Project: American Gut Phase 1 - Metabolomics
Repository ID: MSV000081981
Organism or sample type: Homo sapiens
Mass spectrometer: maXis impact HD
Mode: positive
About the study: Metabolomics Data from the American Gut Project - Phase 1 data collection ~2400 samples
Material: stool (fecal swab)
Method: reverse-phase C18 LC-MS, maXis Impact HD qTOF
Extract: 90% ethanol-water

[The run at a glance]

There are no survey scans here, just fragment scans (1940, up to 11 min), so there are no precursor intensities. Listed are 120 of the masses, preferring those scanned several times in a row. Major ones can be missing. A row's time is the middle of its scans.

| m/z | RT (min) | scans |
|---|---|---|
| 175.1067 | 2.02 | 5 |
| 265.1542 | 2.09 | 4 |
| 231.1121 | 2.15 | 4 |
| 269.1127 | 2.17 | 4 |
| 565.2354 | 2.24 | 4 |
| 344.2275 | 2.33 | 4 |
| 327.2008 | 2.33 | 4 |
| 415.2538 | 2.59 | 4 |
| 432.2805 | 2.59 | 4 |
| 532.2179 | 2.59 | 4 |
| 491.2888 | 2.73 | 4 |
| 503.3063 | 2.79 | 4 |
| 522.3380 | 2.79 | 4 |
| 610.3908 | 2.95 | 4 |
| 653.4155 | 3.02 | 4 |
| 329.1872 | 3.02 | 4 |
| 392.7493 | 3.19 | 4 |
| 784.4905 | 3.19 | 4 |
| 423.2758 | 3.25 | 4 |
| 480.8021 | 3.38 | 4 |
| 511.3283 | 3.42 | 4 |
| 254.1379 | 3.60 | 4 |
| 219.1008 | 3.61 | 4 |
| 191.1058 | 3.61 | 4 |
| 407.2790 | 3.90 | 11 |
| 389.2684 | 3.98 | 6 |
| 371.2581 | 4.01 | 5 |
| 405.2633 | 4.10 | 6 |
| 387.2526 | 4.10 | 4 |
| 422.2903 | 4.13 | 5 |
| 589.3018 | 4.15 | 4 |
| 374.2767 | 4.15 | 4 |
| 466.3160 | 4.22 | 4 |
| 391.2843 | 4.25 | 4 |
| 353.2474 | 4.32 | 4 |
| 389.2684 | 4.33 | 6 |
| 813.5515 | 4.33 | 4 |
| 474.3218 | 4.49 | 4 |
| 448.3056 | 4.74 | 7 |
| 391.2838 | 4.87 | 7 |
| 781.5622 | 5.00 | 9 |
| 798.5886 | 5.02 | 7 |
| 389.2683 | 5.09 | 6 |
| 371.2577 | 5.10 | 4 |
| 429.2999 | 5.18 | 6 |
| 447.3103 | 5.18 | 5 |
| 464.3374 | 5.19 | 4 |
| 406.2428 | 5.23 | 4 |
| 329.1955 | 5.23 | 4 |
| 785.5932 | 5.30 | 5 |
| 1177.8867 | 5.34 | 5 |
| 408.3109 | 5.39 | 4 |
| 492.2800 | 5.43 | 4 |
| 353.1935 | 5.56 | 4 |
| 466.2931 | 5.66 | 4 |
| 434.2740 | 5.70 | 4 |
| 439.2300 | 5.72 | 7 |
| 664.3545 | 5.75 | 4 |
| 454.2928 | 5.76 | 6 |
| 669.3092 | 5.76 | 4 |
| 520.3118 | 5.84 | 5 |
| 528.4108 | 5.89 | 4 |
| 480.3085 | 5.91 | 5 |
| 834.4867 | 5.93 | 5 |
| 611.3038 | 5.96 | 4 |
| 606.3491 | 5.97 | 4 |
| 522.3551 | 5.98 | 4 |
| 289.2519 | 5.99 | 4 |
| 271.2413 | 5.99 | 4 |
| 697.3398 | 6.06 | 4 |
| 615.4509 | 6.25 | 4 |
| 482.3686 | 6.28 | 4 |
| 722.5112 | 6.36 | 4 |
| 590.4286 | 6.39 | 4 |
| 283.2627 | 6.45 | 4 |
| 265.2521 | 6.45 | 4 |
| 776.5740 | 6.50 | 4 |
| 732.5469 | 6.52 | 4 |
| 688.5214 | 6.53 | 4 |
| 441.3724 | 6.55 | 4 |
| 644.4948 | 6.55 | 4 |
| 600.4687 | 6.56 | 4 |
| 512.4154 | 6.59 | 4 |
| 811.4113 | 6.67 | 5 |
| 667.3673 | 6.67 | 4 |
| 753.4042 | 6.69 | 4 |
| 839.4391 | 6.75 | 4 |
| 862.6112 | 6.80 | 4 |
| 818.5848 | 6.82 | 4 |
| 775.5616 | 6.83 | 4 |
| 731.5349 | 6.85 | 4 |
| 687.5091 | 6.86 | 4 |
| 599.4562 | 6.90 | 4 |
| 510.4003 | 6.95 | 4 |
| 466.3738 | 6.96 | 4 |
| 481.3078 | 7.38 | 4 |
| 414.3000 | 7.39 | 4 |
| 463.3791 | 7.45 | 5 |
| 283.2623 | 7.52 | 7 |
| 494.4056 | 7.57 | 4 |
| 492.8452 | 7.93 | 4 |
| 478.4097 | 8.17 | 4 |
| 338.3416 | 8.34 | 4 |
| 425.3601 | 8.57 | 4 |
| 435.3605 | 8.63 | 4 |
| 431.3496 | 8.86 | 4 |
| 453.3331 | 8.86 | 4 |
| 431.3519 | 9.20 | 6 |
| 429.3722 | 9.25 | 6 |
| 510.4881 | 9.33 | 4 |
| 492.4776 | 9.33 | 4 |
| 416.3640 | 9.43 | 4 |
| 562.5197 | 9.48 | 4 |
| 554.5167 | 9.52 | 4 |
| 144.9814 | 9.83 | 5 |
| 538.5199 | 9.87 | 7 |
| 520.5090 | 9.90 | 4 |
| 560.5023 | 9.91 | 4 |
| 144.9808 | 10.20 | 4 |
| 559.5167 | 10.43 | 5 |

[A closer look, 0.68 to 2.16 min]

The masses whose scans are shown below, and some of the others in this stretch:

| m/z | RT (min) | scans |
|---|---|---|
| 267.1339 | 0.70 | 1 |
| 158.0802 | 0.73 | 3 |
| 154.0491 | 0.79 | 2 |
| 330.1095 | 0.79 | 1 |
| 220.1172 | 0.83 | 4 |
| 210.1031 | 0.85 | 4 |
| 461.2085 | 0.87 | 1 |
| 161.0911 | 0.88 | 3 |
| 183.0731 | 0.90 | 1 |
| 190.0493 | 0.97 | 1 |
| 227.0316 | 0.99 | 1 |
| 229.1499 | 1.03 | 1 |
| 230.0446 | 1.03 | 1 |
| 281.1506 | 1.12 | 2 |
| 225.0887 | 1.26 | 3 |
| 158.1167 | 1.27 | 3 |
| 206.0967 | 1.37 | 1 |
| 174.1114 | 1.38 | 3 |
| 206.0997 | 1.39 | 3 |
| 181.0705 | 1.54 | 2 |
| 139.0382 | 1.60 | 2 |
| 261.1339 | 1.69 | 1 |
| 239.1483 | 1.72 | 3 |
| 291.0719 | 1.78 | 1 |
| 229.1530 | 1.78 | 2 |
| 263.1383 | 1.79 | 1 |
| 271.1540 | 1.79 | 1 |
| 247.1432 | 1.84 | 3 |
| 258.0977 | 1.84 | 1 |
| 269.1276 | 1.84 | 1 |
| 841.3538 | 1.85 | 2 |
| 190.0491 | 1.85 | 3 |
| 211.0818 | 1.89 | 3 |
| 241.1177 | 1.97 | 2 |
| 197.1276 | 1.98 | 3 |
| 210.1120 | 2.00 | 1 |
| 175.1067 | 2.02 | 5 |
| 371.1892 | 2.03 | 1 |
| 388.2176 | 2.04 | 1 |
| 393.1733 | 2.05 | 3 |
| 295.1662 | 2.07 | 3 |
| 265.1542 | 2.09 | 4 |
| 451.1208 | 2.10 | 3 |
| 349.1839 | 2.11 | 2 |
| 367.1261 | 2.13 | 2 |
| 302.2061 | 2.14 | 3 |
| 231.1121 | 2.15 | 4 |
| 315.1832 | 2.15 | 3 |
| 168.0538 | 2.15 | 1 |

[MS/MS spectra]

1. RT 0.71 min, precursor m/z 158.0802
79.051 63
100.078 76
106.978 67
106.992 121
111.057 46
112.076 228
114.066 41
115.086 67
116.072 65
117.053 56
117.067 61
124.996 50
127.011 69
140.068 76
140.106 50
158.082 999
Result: Composition C7H12NO3+; not identified further. A better scan would help confirm this.

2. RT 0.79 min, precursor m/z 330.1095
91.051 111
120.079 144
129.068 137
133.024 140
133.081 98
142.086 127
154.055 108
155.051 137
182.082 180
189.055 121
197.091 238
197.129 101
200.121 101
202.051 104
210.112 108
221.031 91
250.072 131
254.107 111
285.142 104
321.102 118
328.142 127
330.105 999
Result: By mass alone: 142.086 C7H12NO2+, 129.068 C10H9+, 120.079 C8H10N+. No confident formula. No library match.

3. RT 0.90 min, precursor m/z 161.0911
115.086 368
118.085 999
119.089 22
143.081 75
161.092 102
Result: Likely N-carbamoyl-valine, CC(C)C(NC(N)=O)C(=O)O (C6H12N2O3, [M+H]+). Likely class: Carboxylic acids and derivatives.
Fragment ions:
  m/z 161.092 C6H13N2O3+ precursor
  m/z 143.081 C6H11N2O2+ (loss of H2O)
  m/z 118.085 C5H12NO2+ (loss of HNCO)
  m/z 115.086 C5H11N2O+ (loss of CH2O2)
Possible structures for C6H12N2O3 [M+H]+ (probability):
  N-carbamoyl-valine, CC(C)C(NC(N)=O)C(=O)O, p=0.79
  not listed, p=0.21

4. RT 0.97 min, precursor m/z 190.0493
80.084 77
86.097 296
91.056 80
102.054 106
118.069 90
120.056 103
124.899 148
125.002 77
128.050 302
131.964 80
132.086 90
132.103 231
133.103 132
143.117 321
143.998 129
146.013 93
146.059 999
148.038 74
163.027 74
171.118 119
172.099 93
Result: Ion C10H8NO3+, likely [M+H]+ of C10H7NO3; structure open.

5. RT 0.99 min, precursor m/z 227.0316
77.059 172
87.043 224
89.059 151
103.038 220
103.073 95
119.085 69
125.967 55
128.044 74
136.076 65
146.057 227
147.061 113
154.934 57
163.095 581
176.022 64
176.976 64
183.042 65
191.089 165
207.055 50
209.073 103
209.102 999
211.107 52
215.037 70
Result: By mass alone: 103.038 C4H7O3+, 89.059 C4H9O2+, 87.043 C4H7O2+, 77.059 C3H9O2+. No confident formula. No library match.

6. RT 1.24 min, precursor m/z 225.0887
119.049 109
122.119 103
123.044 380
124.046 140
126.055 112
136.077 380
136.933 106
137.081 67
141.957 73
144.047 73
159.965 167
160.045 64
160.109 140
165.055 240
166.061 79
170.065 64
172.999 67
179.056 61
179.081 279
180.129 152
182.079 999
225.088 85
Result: By mass alone: 126.055 C6H8NO2+, 123.044 C7H7O2+. No confident formula. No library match.

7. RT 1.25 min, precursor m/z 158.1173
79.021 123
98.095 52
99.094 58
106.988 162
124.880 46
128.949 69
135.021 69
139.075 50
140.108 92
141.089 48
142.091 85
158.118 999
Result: Ion formula probably C8H16NO2+.

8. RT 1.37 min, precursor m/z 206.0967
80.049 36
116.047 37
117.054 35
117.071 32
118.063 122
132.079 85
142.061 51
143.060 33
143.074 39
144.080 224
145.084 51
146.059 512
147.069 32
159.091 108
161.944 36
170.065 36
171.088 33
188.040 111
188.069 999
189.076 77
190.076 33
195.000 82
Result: By mass alone: 144.080 C10H10N+. No confident formula. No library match.

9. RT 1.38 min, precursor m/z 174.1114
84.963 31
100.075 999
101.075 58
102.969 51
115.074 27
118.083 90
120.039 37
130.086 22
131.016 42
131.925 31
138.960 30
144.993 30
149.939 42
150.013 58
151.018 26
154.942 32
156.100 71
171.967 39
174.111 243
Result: Ion formula probably C8H16NO3+. A better scan would help confirm this.
Fragment ions:
  m/z 174.111 C8H16NO3+ precursor
  m/z 156.100 C8H14NO2+ (loss of H2O)
  m/z 100.075 C5H10NO+ (loss of C3H6O2)

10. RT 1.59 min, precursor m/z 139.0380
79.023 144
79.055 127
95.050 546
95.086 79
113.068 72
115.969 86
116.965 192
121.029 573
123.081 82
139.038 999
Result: Ion formula probably C7H7O3+. A better scan would help confirm this.

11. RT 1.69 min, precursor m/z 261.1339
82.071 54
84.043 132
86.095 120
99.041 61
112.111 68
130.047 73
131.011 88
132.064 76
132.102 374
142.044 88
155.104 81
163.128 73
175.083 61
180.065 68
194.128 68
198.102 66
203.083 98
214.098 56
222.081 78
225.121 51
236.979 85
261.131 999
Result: By mass alone: 132.102 C6H14NO2+, 112.111 C7H14N+. No confident formula. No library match.

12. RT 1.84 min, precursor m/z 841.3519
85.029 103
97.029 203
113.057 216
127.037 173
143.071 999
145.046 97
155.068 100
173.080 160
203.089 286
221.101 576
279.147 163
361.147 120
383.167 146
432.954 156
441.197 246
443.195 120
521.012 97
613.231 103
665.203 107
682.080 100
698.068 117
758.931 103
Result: Ion formula probably C33H61O24+. A better scan would help confirm this.

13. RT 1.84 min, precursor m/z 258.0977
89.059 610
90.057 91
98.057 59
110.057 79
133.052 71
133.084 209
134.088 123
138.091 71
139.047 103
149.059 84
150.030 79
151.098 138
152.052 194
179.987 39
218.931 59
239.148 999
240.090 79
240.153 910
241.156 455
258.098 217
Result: By mass alone: 138.091 C8H12NO+, 89.059 C4H9O2+. No confident formula. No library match.

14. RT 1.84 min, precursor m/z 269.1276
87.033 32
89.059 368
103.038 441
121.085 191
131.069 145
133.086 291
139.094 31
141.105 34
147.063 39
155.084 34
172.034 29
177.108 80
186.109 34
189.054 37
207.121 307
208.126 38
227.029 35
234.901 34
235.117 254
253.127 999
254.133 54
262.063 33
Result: By mass alone: 133.086 C6H13O3+, 89.059 C4H9O2+. No confident formula. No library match.

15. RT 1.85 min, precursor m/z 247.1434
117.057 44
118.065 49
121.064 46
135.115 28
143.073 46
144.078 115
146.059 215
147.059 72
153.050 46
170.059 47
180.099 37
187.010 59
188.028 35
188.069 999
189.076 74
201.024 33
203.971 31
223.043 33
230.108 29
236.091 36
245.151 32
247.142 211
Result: Composition C14H19N2O2+; not identified further. A better scan would help confirm this.
Fragment ions:
  m/z 247.142 C14H19N2O2+ precursor
  m/z 188.069 C11H10NO2+ (loss of C3H9N)
  m/z 170.059 C11H8NO+
  m/z 146.059 C9H8NO+
  m/z 121.064 C8H9O+
  m/z 118.065 C8H8N+

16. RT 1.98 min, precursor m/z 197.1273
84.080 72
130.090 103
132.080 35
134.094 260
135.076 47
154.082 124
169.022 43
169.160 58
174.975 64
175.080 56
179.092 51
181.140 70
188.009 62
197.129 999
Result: By mass alone: 84.080 C5H10N+. No confident formula. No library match.

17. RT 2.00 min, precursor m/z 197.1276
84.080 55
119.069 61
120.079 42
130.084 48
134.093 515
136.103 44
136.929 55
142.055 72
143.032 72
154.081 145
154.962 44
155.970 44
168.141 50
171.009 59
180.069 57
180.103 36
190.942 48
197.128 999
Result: By mass alone: 120.079 C8H10N+, 84.080 C5H10N+. No confident formula. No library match.

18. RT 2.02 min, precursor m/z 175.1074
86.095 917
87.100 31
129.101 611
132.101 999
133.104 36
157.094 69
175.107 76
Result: Ion formula probably C7H15N2O3+. This spectrum alone may not be enough to confirm it.
Fragment ions:
  m/z 175.107 C7H15N2O3+ precursor
  m/z 132.101 C6H14NO2+ (loss of HNCO)
  m/z 129.101 C6H13N2O+ (loss of CH2O2)
  m/z 86.095 C5H12N+ (loss of C2H3NO3)
Possible structures for C7H14N2O3 [M+H]+ (probability):
  CC(C)CC(NC(N)=O)C(=O)O, p=0.23
  2-(carbamoylamino)-3-methylpentanoic acid, CCC(C)C(NC(N)=O)C(=O)O, p=0.05
  not listed, p=0.72

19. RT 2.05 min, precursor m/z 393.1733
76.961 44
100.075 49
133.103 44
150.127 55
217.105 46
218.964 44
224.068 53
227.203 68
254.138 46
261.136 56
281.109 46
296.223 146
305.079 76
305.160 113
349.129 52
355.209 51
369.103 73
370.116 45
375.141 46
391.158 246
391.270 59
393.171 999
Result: By mass alone: 150.127 C10H16N+. No confident formula. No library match.

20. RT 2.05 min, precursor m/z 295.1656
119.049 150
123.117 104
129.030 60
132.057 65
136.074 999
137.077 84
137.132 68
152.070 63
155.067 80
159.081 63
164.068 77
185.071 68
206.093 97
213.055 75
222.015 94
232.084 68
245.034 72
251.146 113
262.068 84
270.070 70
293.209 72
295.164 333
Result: Ion C15H23N2O4+, likely [M+H]+ of C15H22N2O4; structure open.
Fragment ions:
  m/z 295.164 C15H23N2O4+ precursor
  m/z 152.070 C8H10NO2+
  m/z 137.132 C10H17+
  m/z 136.074 C8H10NO+
  m/z 123.117 C9H15+
  m/z 119.049 C8H7O+

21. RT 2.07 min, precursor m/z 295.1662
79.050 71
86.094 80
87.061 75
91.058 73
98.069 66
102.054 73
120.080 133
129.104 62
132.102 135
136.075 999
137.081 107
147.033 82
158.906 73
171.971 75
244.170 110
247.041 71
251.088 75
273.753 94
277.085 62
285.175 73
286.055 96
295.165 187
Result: Tentatively H-Tyr-Leu-OH, CC(C)CC(NC(=O)C(N)Cc1ccc(O)cc1)C(=O)O or a related isomer (C15H22N2O4, [M+H]+). Likely class: Carboxylic acids and derivatives.
Fragment ions:
  m/z 295.165 C15H23N2O4+ precursor
  m/z 136.075 C8H10NO+
  m/z 132.102 C6H14NO2+
  m/z 120.080 C8H10N+
  m/z 102.054 C4H8NO2+

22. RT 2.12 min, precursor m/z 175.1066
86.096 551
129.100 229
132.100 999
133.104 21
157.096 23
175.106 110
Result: Level 3: related to the [M+H]+ ion of N-acetyl-l-leucine, CC(O)=NC(CC(C)C)C(=O)O, with +N -CH (+0.9952 Da). That gives C7H14N2O3 ([M+H]+).
Fragment ions:
  m/z 175.106 C7H15N2O3+ precursor
  m/z 157.096 C7H13N2O2+ (loss of H2O)
  m/z 132.100 C6H14NO2+ (loss of HNCO)
  m/z 86.096 C5H12N+ (loss of C2H3NO3)

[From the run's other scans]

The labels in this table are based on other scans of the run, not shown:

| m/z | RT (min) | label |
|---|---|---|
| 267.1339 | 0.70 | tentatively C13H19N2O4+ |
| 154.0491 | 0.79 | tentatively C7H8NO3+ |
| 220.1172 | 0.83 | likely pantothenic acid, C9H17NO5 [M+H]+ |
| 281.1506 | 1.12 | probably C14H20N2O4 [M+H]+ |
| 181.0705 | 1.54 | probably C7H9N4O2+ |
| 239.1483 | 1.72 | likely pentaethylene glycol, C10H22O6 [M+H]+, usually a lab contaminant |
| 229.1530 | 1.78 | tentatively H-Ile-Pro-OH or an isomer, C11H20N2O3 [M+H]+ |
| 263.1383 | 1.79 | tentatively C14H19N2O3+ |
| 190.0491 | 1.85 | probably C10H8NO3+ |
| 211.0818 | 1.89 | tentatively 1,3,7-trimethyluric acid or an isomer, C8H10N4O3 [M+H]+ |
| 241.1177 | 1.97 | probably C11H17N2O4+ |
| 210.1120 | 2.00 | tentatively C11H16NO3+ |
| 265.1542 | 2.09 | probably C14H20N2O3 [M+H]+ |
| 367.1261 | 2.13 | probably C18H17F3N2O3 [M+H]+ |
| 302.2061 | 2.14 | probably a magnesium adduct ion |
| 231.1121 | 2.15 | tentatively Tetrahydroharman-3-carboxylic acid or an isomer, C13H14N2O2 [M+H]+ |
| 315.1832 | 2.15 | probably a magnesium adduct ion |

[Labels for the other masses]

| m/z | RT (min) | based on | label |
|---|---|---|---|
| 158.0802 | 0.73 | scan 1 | probably C7H12NO3+ |
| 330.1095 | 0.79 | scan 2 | unknown |
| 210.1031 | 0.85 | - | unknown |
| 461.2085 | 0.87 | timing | probably [2M+Na]+ of the molecule that gives 220.1172 (likely pantothenic acid) |
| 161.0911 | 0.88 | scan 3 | likely N-carbamoyl-valine, C6H12N2O3 [M+H]+ |
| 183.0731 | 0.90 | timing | probably [M+Na]+ of the molecule that gives 161.0911 (likely N-carbamoyl-valine) |
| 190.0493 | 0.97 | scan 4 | probably C10H7NO3 [M+H]+ |
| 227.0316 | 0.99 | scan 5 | unknown |
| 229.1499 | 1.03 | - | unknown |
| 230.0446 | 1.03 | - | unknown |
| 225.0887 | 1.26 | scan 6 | unknown |
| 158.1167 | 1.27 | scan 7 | tentatively C8H16NO2+ |
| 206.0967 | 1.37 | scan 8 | unknown |
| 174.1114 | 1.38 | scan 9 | tentatively C8H16NO3+ |
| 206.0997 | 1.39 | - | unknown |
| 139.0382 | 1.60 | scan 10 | tentatively C7H7O3+ |
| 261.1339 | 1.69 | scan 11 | unknown |
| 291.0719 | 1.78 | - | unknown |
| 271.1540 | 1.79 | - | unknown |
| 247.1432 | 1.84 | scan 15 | probably C14H19N2O2+ |
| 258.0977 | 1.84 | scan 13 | unknown |
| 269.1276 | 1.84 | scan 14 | unknown |
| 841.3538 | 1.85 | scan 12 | tentatively C33H61O24+ |
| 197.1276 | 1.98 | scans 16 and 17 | unknown |
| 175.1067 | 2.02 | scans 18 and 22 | probably C7H14N2O3 [M+H]+ |
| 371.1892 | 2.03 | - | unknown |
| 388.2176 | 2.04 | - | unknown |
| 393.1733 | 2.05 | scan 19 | unknown |
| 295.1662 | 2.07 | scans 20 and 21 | tentatively H-Tyr-Leu-OH or an isomer, C15H22N2O4 [M+H]+ |
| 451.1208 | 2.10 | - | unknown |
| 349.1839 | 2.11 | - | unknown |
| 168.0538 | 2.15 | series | probably an ethoxylated polymer, one of a series 44.026 Da apart in neutral mass |

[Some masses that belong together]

- At 0.83 min, 2 masses probably come from one molecule, likely pantothenic acid (C9H17NO5): 220.1172 [M+H]+ and 461.2085 [2M+Na]+.
- At 0.88 min, 2 masses probably come from one molecule, likely N-carbamoyl-valine (C6H12N2O3): 161.0911 [M+H]+ and 183.0731 [M+Na]+.